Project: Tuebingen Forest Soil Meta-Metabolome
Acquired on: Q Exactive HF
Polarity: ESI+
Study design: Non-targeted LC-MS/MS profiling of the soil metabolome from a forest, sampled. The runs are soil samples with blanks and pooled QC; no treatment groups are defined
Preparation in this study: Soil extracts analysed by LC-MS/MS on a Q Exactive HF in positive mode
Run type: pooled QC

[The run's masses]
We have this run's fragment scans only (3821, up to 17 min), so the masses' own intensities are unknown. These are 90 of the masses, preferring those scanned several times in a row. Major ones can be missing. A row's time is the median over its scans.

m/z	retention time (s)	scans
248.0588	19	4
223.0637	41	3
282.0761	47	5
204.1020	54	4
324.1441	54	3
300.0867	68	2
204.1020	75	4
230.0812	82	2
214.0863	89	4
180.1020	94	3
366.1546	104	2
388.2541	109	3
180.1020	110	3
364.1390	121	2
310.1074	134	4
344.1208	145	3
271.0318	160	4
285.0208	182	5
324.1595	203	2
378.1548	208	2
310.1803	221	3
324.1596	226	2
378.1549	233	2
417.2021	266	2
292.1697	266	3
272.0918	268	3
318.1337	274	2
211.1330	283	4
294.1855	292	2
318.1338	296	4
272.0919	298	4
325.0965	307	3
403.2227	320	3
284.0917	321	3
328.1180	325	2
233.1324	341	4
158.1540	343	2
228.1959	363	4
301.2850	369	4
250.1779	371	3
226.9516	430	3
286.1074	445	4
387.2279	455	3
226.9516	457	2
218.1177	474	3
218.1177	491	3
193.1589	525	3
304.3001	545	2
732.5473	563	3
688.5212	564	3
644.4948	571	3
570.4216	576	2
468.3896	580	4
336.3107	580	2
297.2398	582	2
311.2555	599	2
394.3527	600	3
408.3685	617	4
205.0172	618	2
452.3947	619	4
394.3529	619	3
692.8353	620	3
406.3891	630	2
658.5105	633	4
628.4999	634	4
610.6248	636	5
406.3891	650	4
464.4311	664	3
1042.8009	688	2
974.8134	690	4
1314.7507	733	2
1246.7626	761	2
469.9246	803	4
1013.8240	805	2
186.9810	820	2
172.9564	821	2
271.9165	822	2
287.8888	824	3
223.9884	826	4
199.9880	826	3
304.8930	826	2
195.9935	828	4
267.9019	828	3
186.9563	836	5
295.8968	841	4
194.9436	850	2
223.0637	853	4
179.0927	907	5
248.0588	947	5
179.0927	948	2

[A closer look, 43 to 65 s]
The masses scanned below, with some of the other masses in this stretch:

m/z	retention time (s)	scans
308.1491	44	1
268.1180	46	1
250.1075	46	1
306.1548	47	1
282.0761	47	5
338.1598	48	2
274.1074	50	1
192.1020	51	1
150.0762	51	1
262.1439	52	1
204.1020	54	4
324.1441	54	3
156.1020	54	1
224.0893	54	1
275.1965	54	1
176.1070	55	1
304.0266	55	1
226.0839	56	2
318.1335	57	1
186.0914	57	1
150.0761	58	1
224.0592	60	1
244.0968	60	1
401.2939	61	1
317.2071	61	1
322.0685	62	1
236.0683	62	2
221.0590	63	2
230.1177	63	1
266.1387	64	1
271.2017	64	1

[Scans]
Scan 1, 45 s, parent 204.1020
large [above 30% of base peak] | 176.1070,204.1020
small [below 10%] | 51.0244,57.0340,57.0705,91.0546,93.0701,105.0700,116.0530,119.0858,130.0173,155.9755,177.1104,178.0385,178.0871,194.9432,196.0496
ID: The ion is C12H14NO2+.
Annotated peaks:
176.1070 C11H14NO+
204.1020 C12H14NO2+ (precursor)

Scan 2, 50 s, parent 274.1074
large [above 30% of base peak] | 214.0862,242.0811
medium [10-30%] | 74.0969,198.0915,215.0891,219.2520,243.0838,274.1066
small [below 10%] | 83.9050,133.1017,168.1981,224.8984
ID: Ion C15H16NO4+, likely [M+H]+ of C15H15NO4; structure open.
Annotated peaks:
133.1017 C10H13+
198.0915 C13H12NO+
214.0862 C13H12NO2+
242.0811 C14H12NO3+
274.1066 C15H16NO4+ (precursor)

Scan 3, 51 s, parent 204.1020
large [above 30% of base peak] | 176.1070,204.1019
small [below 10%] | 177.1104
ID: The ion is C12H14NO2+.
Annotated peaks:
176.1070 C11H14NO+
204.1019 C12H14NO2+ (precursor)

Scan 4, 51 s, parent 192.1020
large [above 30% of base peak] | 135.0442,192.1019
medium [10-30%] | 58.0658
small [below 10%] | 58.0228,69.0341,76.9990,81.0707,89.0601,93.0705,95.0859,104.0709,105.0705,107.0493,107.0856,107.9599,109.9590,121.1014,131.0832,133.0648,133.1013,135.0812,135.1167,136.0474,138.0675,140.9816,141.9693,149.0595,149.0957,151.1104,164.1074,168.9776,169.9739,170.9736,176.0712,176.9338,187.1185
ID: The ion is C11H14NO2+.
Annotated peaks:
58.0658 C3H8N+
81.0707 C6H9+
93.0705 C7H9+
95.0859 C7H11+
105.0705 C8H9+
107.0493 C7H7O+
107.0856 C8H11+
121.1014 C9H13+
133.0648 C9H9O+
135.0442 C8H7O2+
149.0595 C9H9O2+
164.1074 C10H14NO+
176.0712 C10H10NO2+
192.1019 C11H14NO2+ (precursor)

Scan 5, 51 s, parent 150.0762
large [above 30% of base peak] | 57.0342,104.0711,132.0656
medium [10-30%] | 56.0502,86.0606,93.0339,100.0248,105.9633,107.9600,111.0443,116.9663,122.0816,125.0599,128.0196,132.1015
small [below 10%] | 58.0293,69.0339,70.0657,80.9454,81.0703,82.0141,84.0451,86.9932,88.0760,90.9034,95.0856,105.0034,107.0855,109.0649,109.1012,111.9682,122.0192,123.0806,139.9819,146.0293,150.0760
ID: Ion C5H12NO4+, likely [M+H]+ of C5H11NO4; structure open.
Annotated peaks:
56.0502 C3H6N+
57.0342 C3H5O+
58.0293 C2H4NO+
69.0339 C4H5O+
70.0657 C4H8N+
84.0451 C4H6NO+
86.0606 C4H8NO+
88.0760 C4H10NO+
104.0711 C4H10NO2+
122.0816 C4H12NO3+
132.0656 C5H10NO3+
150.0760 C5H12NO4+ (precursor)

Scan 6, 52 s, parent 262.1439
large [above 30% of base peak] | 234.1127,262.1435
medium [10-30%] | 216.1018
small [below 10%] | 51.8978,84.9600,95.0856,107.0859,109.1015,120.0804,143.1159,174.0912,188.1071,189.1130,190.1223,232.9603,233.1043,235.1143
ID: Ion C15H20NO3+, likely [M+H]+ of C15H19NO3; structure open.
Candidates for C15H19NO3 [M+H]+, with the chance of each:
0.10 ethyl 1-ethyl-5-methoxy-2-methyl-1H-indole-3-carboxylate, CCOC(=O)c1c(C)n(CC)c2ccc(OC)cc12
0.05 ethyl 1-ethyl-5-hydroxy-2,6-dimethylindole-3-carboxylate, CCOC(=O)c1c(C)n(CC)c2cc(C)c(O)cc12
0.03 ethyl 5-hydroxy-2-methyl-1-propylindole-3-carboxylate, CCCn1c(C)c(C(=O)OCC)c2cc(O)ccc21
0.82 not listed
Annotated peaks:
95.0856 C7H11+
107.0859 C8H11+
109.1015 C8H13+
120.0804 C8H10N+
174.0912 C11H12NO+
188.1071 C12H14NO+
190.1223 C12H16NO+
216.1018 C13H14NO2+
233.1043 C13H15NO3+•
234.1127 C13H16NO3+
262.1435 C15H20NO3+ (precursor)

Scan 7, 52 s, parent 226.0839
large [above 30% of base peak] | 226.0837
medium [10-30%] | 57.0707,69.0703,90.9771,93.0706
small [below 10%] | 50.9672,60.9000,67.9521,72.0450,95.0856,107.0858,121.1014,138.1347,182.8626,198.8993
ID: The ion is C12H13NNaO2+. Another ion of the same compound would help confirm this.
Annotated peaks:
57.0707 C4H9+
69.0703 C5H9+
72.0450 C3H6NO+
93.0706 C7H9+
95.0856 C7H11+
107.0858 C8H11+
121.1014 C9H13+
226.0837 C12H13NNaO2+ (precursor)

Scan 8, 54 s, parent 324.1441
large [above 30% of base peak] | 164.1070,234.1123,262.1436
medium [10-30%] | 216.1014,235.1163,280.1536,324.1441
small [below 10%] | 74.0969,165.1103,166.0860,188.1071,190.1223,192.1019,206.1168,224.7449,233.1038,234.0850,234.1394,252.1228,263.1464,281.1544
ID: Tentative composition C16H22NO6+.
Annotated peaks:
74.0969 C4H12N+
164.1070 C10H14NO+
188.1071 C12H14NO+
190.1223 C12H16NO+
216.1014 C13H14NO2+
234.1123 C13H16NO3+
262.1436 C15H20NO3+
324.1441 C16H22NO6+ (precursor)

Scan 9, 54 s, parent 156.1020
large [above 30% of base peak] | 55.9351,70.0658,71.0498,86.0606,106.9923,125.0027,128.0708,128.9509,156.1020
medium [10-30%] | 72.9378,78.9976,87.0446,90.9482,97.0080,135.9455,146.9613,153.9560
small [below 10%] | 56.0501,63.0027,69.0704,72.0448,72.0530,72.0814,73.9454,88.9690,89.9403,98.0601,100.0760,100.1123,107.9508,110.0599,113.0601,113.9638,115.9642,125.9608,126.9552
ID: Tentative composition C8H14NO2+. Much of the strong signal is not assigned to this ion.

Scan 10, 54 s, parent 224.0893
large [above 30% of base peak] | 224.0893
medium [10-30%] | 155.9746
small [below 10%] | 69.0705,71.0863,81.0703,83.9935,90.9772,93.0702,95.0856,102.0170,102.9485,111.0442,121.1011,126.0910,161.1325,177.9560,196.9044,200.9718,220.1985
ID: The ion is C9H15NNaO4+. Another ion of the same compound would help confirm this.

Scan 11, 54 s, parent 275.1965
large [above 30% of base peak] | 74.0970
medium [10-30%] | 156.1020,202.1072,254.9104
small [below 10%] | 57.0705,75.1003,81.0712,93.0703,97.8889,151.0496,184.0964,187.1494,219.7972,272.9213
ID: The ion is C13H27N2O4+.
Annotated peaks:
57.0705 C4H9+
74.0970 C4H12N+
156.1020 C8H14NO2+
202.1072 C9H16NO4+

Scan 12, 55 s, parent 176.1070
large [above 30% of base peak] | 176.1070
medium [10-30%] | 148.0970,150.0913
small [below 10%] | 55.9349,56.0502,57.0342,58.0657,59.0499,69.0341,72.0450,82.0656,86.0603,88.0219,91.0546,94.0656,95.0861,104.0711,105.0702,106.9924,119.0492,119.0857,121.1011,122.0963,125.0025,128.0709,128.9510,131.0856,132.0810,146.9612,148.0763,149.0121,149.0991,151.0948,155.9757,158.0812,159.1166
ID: Tentative composition C11H14NO+.

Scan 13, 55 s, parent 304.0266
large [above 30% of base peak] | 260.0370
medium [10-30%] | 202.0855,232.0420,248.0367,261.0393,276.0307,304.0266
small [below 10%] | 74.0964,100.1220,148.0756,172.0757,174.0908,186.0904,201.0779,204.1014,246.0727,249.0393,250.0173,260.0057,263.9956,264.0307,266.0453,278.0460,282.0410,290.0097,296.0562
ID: Precursor loses CO2 to 260.0370.

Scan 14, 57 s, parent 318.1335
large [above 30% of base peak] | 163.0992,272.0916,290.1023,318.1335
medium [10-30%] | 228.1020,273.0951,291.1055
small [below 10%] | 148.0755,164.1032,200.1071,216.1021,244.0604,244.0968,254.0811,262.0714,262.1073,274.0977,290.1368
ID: Ion C17H20NO5+, likely [M+H]+ of C17H19NO5; structure open.
Annotated peaks:
163.0992 C10H13NO+•
200.1071 C13H14NO+
228.1020 C14H14NO2+
244.0604 C13H10NO4+
244.0968 C14H14NO3+
262.1073 C14H16NO4+
272.0916 C15H14NO4+
290.1023 C15H16NO5+
318.1335 C17H20NO5+ (precursor)

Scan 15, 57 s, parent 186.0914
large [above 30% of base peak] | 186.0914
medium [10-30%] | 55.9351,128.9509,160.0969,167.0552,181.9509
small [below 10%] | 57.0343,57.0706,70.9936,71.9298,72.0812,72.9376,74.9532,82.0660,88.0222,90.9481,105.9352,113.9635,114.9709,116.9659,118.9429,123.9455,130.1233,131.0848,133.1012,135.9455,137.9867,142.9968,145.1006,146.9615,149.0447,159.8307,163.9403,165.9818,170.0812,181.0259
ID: Tentative composition C12H12NO+.

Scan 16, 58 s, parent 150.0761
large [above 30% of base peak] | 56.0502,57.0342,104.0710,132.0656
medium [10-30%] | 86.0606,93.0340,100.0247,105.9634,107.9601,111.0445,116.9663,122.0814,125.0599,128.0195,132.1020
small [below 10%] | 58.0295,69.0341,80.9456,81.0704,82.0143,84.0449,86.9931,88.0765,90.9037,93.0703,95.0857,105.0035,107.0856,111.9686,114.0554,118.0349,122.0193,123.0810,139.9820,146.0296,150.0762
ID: Ion C5H12NO4+, likely [M+H]+ of C5H11NO4; structure open.
Annotated peaks:
56.0502 C3H6N+
57.0342 C3H5O+
58.0295 C2H4NO+
69.0341 C4H5O+
84.0449 C4H6NO+
86.0606 C4H8NO+
88.0765 C4H10NO+
104.0710 C4H10NO2+
114.0554 C5H8NO2+
122.0814 C4H12NO3+
132.0656 C5H10NO3+
150.0762 C5H12NO4+ (precursor)

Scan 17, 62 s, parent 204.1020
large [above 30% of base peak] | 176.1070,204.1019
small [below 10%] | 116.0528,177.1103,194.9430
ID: The ion is C12H14NO2+.
Annotated peaks:
176.1070 C11H14NO+
204.1019 C12H14NO2+ (precursor)

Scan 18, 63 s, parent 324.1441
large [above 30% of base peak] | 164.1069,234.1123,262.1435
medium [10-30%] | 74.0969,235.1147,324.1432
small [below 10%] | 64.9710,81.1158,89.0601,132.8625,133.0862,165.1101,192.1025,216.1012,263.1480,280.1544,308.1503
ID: Tentative composition C16H22NO6+.
Annotated peaks:
74.0969 C4H12N+
89.0601 C4H9O2+
133.0862 C6H13O3+
164.1069 C10H14NO+
192.1025 C11H14NO2+
234.1123 C13H16NO3+
262.1435 C15H20NO3+
280.1544 C15H22NO4+
324.1432 C16H22NO6+ (precursor)

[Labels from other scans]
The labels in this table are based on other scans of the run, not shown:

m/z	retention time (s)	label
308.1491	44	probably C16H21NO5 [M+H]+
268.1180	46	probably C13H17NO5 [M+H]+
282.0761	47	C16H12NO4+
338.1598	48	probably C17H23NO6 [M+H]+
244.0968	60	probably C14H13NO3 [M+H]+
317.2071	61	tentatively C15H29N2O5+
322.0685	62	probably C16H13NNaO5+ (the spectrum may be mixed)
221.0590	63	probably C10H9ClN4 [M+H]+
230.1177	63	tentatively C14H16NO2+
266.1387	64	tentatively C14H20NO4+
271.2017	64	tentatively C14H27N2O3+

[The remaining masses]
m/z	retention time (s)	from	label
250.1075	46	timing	probably [M+H-H2O]+ of the molecule that gives 268.1180 (C13H17NO5)
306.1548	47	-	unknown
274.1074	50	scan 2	probably C15H15NO4 [M+H]+
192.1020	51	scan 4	C11H14NO2+
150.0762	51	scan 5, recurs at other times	probably C5H11NO4 [M+H]+ (perhaps background, or a peak's tail)
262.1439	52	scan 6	probably C15H19NO3 [M+H]+
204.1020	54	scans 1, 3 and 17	C12H14NO2+
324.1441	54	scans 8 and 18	tentatively C16H22NO6+
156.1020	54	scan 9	tentatively C8H14NO2+ (the spectrum may be mixed)
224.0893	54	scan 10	probably C9H15NNaO4+
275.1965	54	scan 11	C13H27N2O4+
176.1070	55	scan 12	tentatively C11H14NO+
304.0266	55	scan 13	unknown
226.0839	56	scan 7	probably C12H13NNaO2+
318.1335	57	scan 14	probably C17H19NO5 [M+H]+
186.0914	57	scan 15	tentatively C12H12NO+
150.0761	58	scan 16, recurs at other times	probably C5H11NO4 [M+H]+ (perhaps background, or a peak's tail)
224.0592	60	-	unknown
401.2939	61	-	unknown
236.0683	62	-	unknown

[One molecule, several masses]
- At 46 s, 2 masses probably come from one molecule, C13H17NO5: 268.1180 [M+H]+ and 250.1075 [M+H-H2O]+.